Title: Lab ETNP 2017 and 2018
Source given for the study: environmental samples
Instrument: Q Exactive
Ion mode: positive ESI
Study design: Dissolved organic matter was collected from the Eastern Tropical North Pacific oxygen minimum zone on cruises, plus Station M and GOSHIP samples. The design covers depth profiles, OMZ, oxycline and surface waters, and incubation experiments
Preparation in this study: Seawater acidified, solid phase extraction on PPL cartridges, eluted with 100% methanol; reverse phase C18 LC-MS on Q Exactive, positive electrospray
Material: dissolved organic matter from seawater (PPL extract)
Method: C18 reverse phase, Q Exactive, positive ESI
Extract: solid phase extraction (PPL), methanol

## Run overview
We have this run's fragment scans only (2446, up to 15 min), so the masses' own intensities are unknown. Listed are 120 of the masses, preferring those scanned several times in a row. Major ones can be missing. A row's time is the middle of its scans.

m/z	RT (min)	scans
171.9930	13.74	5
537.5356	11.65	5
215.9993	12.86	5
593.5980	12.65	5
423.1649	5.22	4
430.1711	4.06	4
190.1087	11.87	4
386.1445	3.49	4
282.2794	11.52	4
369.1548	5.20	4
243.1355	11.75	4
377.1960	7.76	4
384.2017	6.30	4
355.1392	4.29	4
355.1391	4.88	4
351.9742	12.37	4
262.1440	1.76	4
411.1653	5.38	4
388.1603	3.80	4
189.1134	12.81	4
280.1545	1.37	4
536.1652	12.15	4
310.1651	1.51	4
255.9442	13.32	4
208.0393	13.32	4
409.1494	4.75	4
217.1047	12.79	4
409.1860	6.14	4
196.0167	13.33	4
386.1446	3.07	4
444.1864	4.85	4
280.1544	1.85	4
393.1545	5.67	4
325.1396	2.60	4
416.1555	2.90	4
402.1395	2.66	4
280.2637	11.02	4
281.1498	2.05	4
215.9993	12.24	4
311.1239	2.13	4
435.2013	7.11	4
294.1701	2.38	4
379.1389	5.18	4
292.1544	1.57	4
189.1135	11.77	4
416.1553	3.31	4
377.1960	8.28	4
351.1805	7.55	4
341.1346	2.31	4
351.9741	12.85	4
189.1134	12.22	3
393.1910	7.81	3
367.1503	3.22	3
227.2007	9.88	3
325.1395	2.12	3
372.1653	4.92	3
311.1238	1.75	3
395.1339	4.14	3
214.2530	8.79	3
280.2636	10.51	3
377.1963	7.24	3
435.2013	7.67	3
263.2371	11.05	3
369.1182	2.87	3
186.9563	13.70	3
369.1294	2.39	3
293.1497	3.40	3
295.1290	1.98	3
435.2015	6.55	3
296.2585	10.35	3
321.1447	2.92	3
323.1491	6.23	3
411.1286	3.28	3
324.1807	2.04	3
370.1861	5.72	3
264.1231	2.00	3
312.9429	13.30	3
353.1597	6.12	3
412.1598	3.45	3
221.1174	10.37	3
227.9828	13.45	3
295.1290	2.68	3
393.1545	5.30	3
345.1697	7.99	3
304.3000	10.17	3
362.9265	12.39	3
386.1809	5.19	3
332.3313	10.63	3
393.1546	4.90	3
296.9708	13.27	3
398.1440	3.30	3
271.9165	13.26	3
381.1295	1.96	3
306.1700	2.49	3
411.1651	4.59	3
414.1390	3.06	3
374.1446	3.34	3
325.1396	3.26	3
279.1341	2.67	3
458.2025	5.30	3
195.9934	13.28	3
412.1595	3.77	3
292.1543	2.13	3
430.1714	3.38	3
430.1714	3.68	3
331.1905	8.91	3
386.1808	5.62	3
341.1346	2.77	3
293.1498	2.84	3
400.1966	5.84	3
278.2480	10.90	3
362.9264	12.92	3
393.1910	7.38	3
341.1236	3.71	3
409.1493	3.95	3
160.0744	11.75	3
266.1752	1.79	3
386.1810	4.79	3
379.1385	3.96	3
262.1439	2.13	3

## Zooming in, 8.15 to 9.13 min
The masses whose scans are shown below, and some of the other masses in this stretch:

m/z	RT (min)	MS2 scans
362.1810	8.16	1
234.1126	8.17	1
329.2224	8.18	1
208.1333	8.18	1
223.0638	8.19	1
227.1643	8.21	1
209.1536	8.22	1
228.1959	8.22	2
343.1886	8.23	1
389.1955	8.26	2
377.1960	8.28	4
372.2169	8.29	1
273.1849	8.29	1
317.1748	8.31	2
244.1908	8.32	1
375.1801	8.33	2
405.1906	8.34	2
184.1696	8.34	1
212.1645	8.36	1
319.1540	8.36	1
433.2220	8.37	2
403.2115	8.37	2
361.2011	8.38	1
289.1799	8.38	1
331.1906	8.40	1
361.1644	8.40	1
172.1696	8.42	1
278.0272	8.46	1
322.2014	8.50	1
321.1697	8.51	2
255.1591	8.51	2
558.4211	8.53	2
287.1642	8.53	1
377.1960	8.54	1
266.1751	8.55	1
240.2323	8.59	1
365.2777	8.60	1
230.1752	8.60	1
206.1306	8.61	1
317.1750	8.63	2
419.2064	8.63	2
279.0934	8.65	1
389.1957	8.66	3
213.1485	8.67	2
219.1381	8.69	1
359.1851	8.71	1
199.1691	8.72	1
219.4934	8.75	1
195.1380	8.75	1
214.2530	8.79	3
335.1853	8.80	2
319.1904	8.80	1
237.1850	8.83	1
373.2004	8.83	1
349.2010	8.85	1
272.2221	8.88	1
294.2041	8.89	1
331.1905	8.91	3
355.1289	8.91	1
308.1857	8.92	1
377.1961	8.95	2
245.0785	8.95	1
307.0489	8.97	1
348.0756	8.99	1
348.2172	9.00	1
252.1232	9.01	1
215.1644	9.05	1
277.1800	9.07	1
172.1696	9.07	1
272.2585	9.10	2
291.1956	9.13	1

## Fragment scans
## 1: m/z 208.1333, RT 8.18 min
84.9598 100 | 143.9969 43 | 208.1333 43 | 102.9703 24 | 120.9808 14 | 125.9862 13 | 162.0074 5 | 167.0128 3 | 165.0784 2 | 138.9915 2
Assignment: Tentative composition C12H18NO2+. Much of the strong signal is not assigned to this ion.

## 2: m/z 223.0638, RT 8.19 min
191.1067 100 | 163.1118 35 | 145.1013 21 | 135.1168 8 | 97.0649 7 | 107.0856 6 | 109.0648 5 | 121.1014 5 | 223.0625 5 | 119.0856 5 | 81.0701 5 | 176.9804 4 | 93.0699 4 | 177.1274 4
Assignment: Tentative composition C9H19S3+. This scan alone may not settle the call. Much of the strong signal is not assigned to this ion.

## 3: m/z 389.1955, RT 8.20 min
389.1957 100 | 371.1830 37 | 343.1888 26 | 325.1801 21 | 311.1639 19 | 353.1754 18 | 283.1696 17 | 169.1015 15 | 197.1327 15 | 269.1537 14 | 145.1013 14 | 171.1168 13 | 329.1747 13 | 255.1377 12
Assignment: Tentative composition C22H29O6+.
Peaks:
  m/z 389.1957 C22H29O6+ (precursor)
  m/z 353.1754 C22H25O4+ (2 H2O lost)
  m/z 329.1747 C20H25O4+ (C2H4O2 lost)
  m/z 325.1801 C21H25O3+ (CH2O2 + H2O lost)
  m/z 311.1639 C20H23O3+ (C2H6O3 lost)
  m/z 283.1696 C19H23O2+
  m/z 269.1537 C18H21O2+
  m/z 255.1377 C17H19O2+
  m/z 197.1327 C15H17+
  m/z 171.1168 C13H15+
  m/z 169.1015 C13H13+
  m/z 145.1013 C11H13+

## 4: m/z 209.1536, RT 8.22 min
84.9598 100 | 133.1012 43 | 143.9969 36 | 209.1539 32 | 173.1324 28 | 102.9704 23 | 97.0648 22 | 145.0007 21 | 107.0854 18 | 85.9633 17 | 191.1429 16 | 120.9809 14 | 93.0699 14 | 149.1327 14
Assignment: Likely formula C13H20O2 ([M+H]+, ion C13H21O2+).
Possible structures for C13H20O2 [M+H]+ (probability):
  CC(=O)C=CC12OC1(C)CCCC2(C)C (0.10)
  CC(=O)C=CC1C(C)=CC(O)CC1(C)C (0.06)
  something else (0.84)
Peaks:
  m/z 209.1539 C13H21O2+ (precursor)
  m/z 191.1429 C13H19O+ (H2O lost)
  m/z 173.1324 C13H17+ (2 H2O lost)
  m/z 149.1327 C11H17+ (C2H4O2 lost)
  m/z 133.1012 C10H13+ (C3H8O2 lost)
  m/z 107.0854 C8H11+
  m/z 97.0648 C6H9O+
  m/z 93.0699 C7H9+

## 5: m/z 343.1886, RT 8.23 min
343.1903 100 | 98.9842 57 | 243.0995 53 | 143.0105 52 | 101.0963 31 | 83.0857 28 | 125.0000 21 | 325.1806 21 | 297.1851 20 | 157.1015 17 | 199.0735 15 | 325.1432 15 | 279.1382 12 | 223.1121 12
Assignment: Tentatively bis(2-butoxyethyl) 2-hydroxyethyl phosphate, CCCCOCCOP(=O)(OCCO)OCCOCCCC or a related isomer (C14H31O7P, [M+H]+).
Possible structures for C14H31O7P [M+H]+ (probability):
  bis(2-butoxyethyl) 2-hydroxyethyl phosphate, CCCCOCCOP(=O)(OCCO)OCCOCCCC (0.23)
  something else (0.77)
Peaks:
  m/z 343.1903 C14H32O7P+ (precursor)
  m/z 243.0995 C8H20O6P+
  m/z 199.0735 C6H16O5P+
  m/z 157.1015 C12H13+
  m/z 143.0105 C2H8O5P+
  m/z 125.0000 C2H6O4P+
  m/z 101.0963 C6H13O+
  m/z 98.9842 H4O4P+
  m/z 83.0857 C6H11+

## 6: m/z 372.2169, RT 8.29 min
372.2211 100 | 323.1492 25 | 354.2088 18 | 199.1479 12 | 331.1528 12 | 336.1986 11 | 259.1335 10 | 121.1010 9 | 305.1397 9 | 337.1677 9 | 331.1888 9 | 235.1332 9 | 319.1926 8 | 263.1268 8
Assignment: Low-mass fragments fit 121.1010 C9H13+.

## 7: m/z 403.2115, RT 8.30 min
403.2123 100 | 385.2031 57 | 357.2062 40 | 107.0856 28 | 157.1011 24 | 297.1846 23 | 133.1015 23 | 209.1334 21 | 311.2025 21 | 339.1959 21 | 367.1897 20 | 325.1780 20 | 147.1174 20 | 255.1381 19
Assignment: Ion formula C23H31O6+; adduct and structure open.
Peaks:
  m/z 403.2123 C23H31O6+ (precursor)
  m/z 367.1897 C23H27O4+ (2 H2O lost)
  m/z 357.2062 C22H29O4+ (CH2O2 lost)
  m/z 339.1959 C22H27O3+ (CH2O2 + H2O lost)
  m/z 297.1846 C20H25O2+
  m/z 255.1381 C17H19O2+
  m/z 209.1334 C16H17+
  m/z 157.1011 C12H13+
  m/z 147.1174 C11H15+
  m/z 133.1015 C10H13+
  m/z 107.0856 C8H11+

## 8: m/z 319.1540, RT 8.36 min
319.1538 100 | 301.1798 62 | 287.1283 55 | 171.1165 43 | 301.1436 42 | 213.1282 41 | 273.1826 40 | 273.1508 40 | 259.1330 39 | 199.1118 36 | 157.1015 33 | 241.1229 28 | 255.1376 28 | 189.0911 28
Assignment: Ion formula C18H23O5+; adduct and structure open.
Peaks:
  m/z 319.1538 C18H23O5+ (precursor)
  m/z 301.1436 C18H21O4+ (H2O lost)
  m/z 287.1283 C17H19O4+ (CH4O lost)
  m/z 259.1330 C16H19O3+ (C2H4O2 lost)
  m/z 255.1376 C17H19O2+ (CH2O2 + H2O lost)
  m/z 241.1229 C16H17O2+ (C2H6O3 lost)
  m/z 213.1282 C15H17O+
  m/z 199.1118 C14H15O+
  m/z 189.0911 C12H13O2+
  m/z 171.1165 C13H15+
  m/z 157.1015 C12H13+

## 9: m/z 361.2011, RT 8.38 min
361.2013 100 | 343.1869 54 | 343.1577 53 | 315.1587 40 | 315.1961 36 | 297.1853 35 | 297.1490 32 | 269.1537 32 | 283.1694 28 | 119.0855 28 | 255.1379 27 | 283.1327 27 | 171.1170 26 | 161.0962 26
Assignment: Ion formula C21H29O5+; adduct and structure open.
Peaks:
  m/z 361.2013 C21H29O5+ (precursor)
  m/z 315.1961 C20H27O3+ (CH2O2 lost)
  m/z 315.1587 C19H23O4+ (C2H6O lost)
  m/z 297.1853 C20H25O2+ (CH2O2 + H2O lost)
  m/z 297.1490 C19H21O3+
  m/z 283.1694 C19H23O2+ (C2H6O3 lost)
  m/z 283.1327 C18H19O3+
  m/z 269.1537 C18H21O2+ (C3H8O3 lost)
  m/z 255.1379 C17H19O2+
  m/z 171.1170 C13H15+
  m/z 161.0962 C11H13O+
  m/z 119.0855 C9H11+

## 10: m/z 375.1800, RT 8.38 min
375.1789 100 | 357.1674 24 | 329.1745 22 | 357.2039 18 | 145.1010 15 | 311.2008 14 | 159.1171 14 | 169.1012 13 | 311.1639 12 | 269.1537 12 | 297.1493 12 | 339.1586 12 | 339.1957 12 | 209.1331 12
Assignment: Ion formula C21H27O6+; adduct and structure open.
Peaks:
  m/z 375.1789 C21H27O6+ (precursor)
  m/z 339.1586 C21H23O4+ (2 H2O lost)
  m/z 329.1745 C20H25O4+ (CH2O2 lost)
  m/z 311.1639 C20H23O3+ (CH2O2 + H2O lost)
  m/z 297.1493 C19H21O3+ (C2H6O3 lost)
  m/z 269.1537 C18H21O2+
  m/z 209.1331 C16H17+
  m/z 169.1012 C13H13+
  m/z 159.1171 C12H15+
  m/z 145.1010 C11H13+

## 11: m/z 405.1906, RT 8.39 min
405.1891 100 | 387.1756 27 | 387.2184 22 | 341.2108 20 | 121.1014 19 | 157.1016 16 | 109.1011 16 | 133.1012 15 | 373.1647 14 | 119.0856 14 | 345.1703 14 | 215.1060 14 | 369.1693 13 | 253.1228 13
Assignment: Ion formula C22H29O7+; adduct and structure open.
Possible structures for C22H28O7 [M+H]+ (probability):
  C=C1C(=O)C23CC1CCC2C12COC(O)C1C(C)(C)C(OC(C)=O)CC2OC3=O (0.15)
  CC(=O)OC1OCC23C(CCC(C)(C)C12)OC(=O)C12CC(CC(=O)C13)C(C)C2=O (0.04)
  something else (0.81)
Peaks:
  m/z 405.1891 C22H29O7+ (precursor)
  m/z 373.1647 C21H25O6+ (CH4O lost)
  m/z 369.1693 C22H25O5+ (2 H2O lost)
  m/z 345.1703 C20H25O5+ (C2H4O2 lost)
  m/z 253.1228 C17H17O2+
  m/z 215.1060 C14H15O2+
  m/z 157.1016 C12H13+
  m/z 133.1012 C10H13+
  m/z 121.1014 C9H13+
  m/z 119.0856 C9H11+
  m/z 109.1011 C8H13+

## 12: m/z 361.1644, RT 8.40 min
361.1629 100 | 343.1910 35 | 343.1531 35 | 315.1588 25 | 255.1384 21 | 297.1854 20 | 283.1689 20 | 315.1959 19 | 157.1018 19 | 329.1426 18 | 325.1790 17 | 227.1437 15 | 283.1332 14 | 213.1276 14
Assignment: Likely formula C20H24O6 ([M+H]+, ion C20H25O6+).
Peaks:
  m/z 361.1629 C20H25O6+ (precursor)
  m/z 315.1588 C19H23O4+ (CH2O2 lost)
  m/z 283.1689 C19H23O2+ (CH2O4 lost)
  m/z 283.1332 C18H19O3+ (C2H6O3 lost)
  m/z 255.1384 C17H19O2+
  m/z 227.1437 C16H19O+
  m/z 213.1276 C15H17O+
  m/z 157.1018 C12H13+

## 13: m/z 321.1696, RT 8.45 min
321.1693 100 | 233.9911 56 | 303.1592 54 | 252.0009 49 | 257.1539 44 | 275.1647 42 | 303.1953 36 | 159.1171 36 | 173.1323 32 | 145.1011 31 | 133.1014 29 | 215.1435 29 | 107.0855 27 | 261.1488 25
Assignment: Ion formula C18H25O5+; adduct and structure open.
Peaks:
  m/z 321.1693 C18H25O5+ (precursor)
  m/z 303.1592 C18H23O4+ (H2O lost)
  m/z 275.1647 C17H23O3+ (CH2O2 lost)
  m/z 261.1488 C16H21O3+ (C2H4O2 lost)
  m/z 257.1539 C17H21O2+ (CH2O2 + H2O lost)
  m/z 215.1435 C15H19O+
  m/z 173.1323 C13H17+
  m/z 159.1171 C12H15+
  m/z 145.1011 C11H13+
  m/z 133.1014 C10H13+
  m/z 107.0855 C8H11+

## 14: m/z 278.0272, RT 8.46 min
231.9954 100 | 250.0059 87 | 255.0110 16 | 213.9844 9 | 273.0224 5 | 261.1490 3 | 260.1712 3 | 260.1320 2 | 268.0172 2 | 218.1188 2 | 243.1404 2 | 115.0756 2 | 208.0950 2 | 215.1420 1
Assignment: Likely metal adduct ion.

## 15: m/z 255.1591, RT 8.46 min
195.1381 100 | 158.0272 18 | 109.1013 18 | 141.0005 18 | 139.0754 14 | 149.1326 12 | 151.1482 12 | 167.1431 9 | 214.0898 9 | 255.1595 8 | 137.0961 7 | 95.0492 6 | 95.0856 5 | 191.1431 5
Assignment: Likely formula C14H22O4 ([M+H]+, ion C14H23O4+).
Peaks:
  m/z 255.1595 C14H23O4+ (precursor)
  m/z 195.1381 C12H19O2+ (C2H4O2 lost)
  m/z 191.1431 C13H19O+ (CH2O2 + H2O lost)
  m/z 167.1431 C11H19O+ (C3H4O3 lost)
  m/z 151.1482 C11H19+
  m/z 149.1326 C11H17+
  m/z 139.0754 C8H11O2+
  m/z 137.0961 C9H13O+
  m/z 109.1013 C8H13+
  m/z 95.0856 C7H11+
  m/z 95.0492 C6H7O+

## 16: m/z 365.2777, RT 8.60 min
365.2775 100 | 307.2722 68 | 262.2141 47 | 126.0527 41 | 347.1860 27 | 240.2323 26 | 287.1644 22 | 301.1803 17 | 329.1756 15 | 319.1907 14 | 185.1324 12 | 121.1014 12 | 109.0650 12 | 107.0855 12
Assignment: Tentatively Lauramidopropyl betaine, CCCCCCCCCCCC(=O)NCCC[N+](C)(C)CC(=O)[O-] or a related isomer (C19H38N2O3, [M+Na]+).
Possible structures for C19H38N2O3 [M+Na]+ (probability):
  Lauramidopropyl betaine, CCCCCCCCCCCC(=O)NCCC[N+](C)(C)CC(=O)[O-] (0.45)
  something else (0.55)
Peaks:
  m/z 365.2775 C19H38N2NaO3+ (precursor)
  m/z 307.2722 C17H36N2NaO+ (C2H2O2 lost)
  m/z 262.2141 C15H29NNaO+
  m/z 240.2323 C15H30NO+
  m/z 185.1324 C14H17+
  m/z 126.0527 C4H9NNaO2+
  m/z 121.1014 C9H13+
  m/z 109.0650 C7H9O+
  m/z 107.0855 C8H11+

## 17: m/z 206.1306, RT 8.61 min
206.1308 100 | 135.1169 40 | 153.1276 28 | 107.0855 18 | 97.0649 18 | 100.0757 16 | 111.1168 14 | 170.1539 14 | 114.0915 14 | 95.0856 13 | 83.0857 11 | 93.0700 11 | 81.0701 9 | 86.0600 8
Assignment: Tentative composition C10H21ClNO+.
Peaks:
  m/z 206.1308 C10H21ClNO+ (precursor)
  m/z 170.1539 C10H20NO+ (HCl lost)
  m/z 114.0915 C6H12NO+ (C4H9Cl lost)
  m/z 111.1168 C8H15+ (C2H6ClNO lost)
  m/z 107.0855 C8H11+
  m/z 100.0757 C5H10NO+
  m/z 97.0649 C6H9O+
  m/z 95.0856 C7H11+
  m/z 93.0700 C7H9+
  m/z 86.0600 C4H8NO+
  m/z 83.0857 C6H11+
  m/z 81.0701 C6H9+

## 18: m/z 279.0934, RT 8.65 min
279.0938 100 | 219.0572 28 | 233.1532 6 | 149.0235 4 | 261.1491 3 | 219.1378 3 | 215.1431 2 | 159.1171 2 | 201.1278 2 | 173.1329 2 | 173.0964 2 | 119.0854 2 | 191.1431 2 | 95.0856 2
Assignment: Ion formula C18H16OP+; adduct and structure open.

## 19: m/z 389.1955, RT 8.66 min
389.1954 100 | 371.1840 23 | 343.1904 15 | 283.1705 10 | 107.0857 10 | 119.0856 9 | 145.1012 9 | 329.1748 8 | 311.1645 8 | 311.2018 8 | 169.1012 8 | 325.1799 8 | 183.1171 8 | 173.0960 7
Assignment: Ion formula C22H29O6+; adduct and structure open.
Peaks:
  m/z 389.1954 C22H29O6+ (precursor)
  m/z 343.1904 C21H27O4+ (CH2O2 lost)
  m/z 329.1748 C20H25O4+ (C2H4O2 lost)
  m/z 325.1799 C21H25O3+ (CH2O2 + H2O lost)
  m/z 311.2018 C21H27O2+ (CH2O4 lost)
  m/z 311.1645 C20H23O3+ (C2H6O3 lost)
  m/z 283.1705 C19H23O2+
  m/z 183.1171 C14H15+
  m/z 173.0960 C12H13O+
  m/z 169.1012 C13H13+
  m/z 145.1012 C11H13+
  m/z 119.0856 C9H11+
  m/z 107.0857 C8H11+

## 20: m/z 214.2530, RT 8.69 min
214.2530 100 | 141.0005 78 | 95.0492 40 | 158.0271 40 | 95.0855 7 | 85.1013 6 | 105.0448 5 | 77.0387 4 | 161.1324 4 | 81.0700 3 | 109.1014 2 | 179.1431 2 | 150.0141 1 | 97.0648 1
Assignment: Tentative composition C14H32N+. Much of the strong signal is not assigned to this ion.

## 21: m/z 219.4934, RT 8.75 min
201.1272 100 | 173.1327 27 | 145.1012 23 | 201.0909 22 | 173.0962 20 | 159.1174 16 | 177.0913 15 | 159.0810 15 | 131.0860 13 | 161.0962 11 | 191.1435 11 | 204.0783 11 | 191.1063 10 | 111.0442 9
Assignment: No annotation.

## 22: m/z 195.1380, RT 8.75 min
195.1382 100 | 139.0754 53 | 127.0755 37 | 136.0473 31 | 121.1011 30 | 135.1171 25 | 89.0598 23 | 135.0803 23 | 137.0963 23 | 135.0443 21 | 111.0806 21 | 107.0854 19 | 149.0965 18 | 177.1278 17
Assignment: Likely formula C12H18O2 ([M+H]+, ion C12H19O2+).
Peaks:
  m/z 195.1382 C12H19O2+ (precursor)
  m/z 177.1278 C12H17O+ (H2O lost)
  m/z 149.0965 C10H13O+ (C2H6O lost)
  m/z 139.0754 C8H11O2+ (C4H8 lost)
  m/z 137.0963 C9H13O+ (C3H6O lost)
  m/z 135.1171 C10H15+ (C2H4O2 lost)
  m/z 135.0803 C9H11O+ (C3H8O lost)
  m/z 127.0755 C7H11O2+ (C5H8 lost)
  m/z 121.1011 C9H13+ (C3H6O2 lost)
  m/z 111.0806 C7H11O+ (C5H8O lost)
  m/z 107.0854 C8H11+ (C4H8O2 lost)

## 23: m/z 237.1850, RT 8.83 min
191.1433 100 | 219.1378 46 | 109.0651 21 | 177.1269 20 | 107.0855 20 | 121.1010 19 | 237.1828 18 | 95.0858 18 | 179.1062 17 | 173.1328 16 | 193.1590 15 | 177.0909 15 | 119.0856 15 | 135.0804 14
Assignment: Likely formula C15H24O2 ([M+H]+, ion C15H25O2+).
Peaks:
  m/z 237.1828 C15H25O2+ (precursor)
  m/z 193.1590 C13H21O+ (C2H4O lost)
  m/z 191.1433 C13H19O+ (C2H6O lost)
  m/z 179.1062 C11H15O2+ (C4H10 lost)
  m/z 177.1269 C12H17O+ (C3H8O lost)
  m/z 173.1328 C13H17+
  m/z 135.0804 C9H11O+
  m/z 121.1010 C9H13+
  m/z 119.0856 C9H11+
  m/z 109.0651 C7H9O+
  m/z 107.0855 C8H11+
  m/z 95.0858 C7H11+

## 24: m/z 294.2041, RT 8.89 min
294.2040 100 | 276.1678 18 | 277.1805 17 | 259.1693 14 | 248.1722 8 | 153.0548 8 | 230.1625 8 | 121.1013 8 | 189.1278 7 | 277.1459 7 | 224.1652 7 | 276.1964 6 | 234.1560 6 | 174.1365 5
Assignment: Ion formula C15H29NNaO3+; adduct and structure open. This ion alone may not settle the call.

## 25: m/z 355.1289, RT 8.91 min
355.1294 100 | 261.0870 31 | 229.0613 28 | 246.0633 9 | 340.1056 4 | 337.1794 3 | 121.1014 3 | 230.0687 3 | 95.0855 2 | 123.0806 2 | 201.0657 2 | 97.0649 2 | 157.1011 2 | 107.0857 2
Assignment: Likely formula C19H18N2O5 ([M+H]+, ion C19H19N2O5+).
Peaks:
  m/z 355.1294 C19H19N2O5+ (precursor)
  m/z 340.1056 C18H16N2O5+•
  m/z 261.0870 C13H13N2O4+ (C6H6O lost)
  m/z 246.0633 C12H10N2O4+•
  m/z 229.0613 C12H9N2O3+
  m/z 201.0657 C11H9N2O2+
  m/z 157.1011 C12H13+
  m/z 123.0806 C8H11O+
  m/z 121.1014 C9H13+
  m/z 107.0857 C8H11+
  m/z 97.0649 C6H9O+
  m/z 95.0855 C7H11+

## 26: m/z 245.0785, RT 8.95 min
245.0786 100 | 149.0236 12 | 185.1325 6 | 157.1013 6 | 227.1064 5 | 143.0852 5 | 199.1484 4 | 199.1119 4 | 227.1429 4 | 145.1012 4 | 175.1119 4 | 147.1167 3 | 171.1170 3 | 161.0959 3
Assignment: Likely formula C12H14O4 ([M+Na]+, ion C12H14NaO4+).

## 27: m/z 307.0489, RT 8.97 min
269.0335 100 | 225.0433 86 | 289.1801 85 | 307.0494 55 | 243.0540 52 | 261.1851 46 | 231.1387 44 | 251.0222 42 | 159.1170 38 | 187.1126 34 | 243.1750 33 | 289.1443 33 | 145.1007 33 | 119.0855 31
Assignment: Likely metal adduct ion. This scan alone may not settle the call.

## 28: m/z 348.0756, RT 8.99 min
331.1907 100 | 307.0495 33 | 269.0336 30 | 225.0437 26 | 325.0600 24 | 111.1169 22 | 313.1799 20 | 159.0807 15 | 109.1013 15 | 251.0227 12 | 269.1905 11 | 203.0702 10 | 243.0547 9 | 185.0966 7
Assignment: Low-mass fragments fit 111.1169 C8H15+, 109.1013 C8H13+.

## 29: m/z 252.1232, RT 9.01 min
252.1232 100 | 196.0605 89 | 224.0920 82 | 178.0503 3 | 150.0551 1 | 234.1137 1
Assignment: [M+H]+ of C13H17NO4, probably CCOC(=O)c1cc(C(=O)OCC)c(C)nc1C. Class: Pyridines and derivatives.
Possible structures for C13H17NO4 [M+H]+ (probability):
  CCOC(=O)c1cc(C(=O)OCC)c(C)nc1C (0.73)
  diethyl 2-ethylpyridine-3,5-dicarboxylate, CCOC(=O)c1cnc(CC)c(C(=O)OCC)c1 (0.08)
  something else (0.19)
Peaks:
  m/z 252.1232 C13H18NO4+ (precursor)
  m/z 224.0920 C11H14NO4+ (C2H4 lost)
  m/z 196.0605 C9H10NO4+ (C4H8 lost)

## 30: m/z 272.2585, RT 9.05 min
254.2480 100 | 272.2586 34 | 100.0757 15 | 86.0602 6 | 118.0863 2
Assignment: Likely formula C16H33NO2 ([M+H]+, ion C16H34NO2+).
Possible structures for C16H33NO2 [M+H]+ (probability):
  CCCCCCCCCCCCN1CCOC(O)C1 (in silico) (0.11)
  something else (0.89)
Peaks:
  m/z 272.2586 C16H34NO2+ (precursor)
  m/z 254.2480 C16H32NO+ (H2O lost)
  m/z 100.0757 C5H10NO+
  m/z 86.0602 C4H8NO+

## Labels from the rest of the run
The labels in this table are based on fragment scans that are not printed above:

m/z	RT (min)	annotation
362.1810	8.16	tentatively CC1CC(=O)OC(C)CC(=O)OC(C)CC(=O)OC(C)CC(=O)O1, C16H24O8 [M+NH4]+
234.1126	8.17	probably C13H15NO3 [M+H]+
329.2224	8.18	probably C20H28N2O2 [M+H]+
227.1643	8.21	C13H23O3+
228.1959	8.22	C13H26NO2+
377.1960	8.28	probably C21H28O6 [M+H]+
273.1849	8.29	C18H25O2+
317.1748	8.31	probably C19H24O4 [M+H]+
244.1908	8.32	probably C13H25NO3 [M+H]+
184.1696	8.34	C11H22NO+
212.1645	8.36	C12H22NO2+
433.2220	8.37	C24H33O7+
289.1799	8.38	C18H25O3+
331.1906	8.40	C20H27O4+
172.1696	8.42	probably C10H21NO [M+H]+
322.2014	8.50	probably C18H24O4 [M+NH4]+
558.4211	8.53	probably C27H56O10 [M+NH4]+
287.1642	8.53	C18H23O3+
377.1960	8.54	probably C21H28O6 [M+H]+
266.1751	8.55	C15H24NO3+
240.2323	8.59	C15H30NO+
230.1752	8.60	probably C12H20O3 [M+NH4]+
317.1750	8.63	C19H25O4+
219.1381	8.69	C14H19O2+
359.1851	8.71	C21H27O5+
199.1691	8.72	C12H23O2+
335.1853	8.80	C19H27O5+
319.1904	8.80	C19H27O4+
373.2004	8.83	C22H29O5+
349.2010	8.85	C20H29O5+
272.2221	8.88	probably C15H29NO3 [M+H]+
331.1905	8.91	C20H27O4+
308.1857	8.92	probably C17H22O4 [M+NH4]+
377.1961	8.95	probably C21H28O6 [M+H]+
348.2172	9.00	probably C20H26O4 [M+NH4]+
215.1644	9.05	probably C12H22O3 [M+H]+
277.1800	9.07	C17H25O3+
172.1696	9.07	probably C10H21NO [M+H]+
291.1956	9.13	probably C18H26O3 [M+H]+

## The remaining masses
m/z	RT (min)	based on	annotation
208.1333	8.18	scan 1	tentatively C12H18NO2+ (the spectrum may be mixed)
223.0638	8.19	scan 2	tentatively C9H19S3+ (the spectrum may be mixed)
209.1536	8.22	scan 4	probably C13H20O2 [M+H]+
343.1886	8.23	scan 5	tentatively bis(2-butoxyethyl) 2-hydroxyethyl phosphate or an isomer, C14H31O7P [M+H]+, usually a lab contaminant
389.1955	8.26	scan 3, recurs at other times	tentatively C22H29O6+ (perhaps background, or a peak's tail)
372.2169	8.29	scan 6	not assigned
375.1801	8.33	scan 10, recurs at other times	C21H27O6+ (perhaps background, or a peak's tail)
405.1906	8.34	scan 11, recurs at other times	C22H29O7+ (perhaps background, or a peak's tail)
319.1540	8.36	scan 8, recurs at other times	C18H23O5+ (perhaps background, or a peak's tail)
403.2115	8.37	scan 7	C23H31O6+
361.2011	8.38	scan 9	C21H29O5+
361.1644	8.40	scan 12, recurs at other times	probably C20H24O6 [M+H]+ (perhaps background, or a peak's tail)
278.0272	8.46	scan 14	probably a metal adduct ion
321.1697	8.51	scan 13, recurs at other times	C18H25O5+ (perhaps background, or a peak's tail)
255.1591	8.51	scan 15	probably C14H22O4 [M+H]+
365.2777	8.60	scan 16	tentatively Lauramidopropyl betaine or an isomer, C19H38N2O3 [M+Na]+, usually a lab contaminant
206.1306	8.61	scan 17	tentatively C10H21ClNO+
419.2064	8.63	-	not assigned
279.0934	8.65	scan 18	probably C18H16OP+
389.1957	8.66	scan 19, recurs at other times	C22H29O6+ (perhaps background, or a peak's tail)
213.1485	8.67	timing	probably [M+H]+ of the molecule that gives 230.1752 (C12H20O3)
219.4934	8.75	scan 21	not assigned
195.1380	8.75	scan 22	probably C12H18O2 [M+H]+
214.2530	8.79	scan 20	tentatively C14H32N+ (the spectrum may be mixed)
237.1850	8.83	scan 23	probably C15H24O2 [M+H]+
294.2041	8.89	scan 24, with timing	probably [M+Na]+ of the molecule that gives 272.2221 (C15H29NO3)
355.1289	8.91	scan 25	probably C19H18N2O5 [M+H]+
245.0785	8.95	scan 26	probably C12H14O4 [M+Na]+
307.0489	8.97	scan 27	probably a metal adduct ion
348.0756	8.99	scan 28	not assigned
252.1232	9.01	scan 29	likely CCOC(=O)c1cc(C(=O)OCC)c(C)nc1C, C13H17NO4 [M+H]+
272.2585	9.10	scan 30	probably C16H33NO2 [M+H]+

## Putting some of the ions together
- At 8.60 min, 2 masses probably come from one molecule, C12H20O3: 230.1752 [M+NH4]+ and 213.1485 [M+H]+.
- At 8.88 min, 2 masses probably come from one molecule, C15H29NO3: 272.2221 [M+H]+ and 294.2041 [M+Na]+.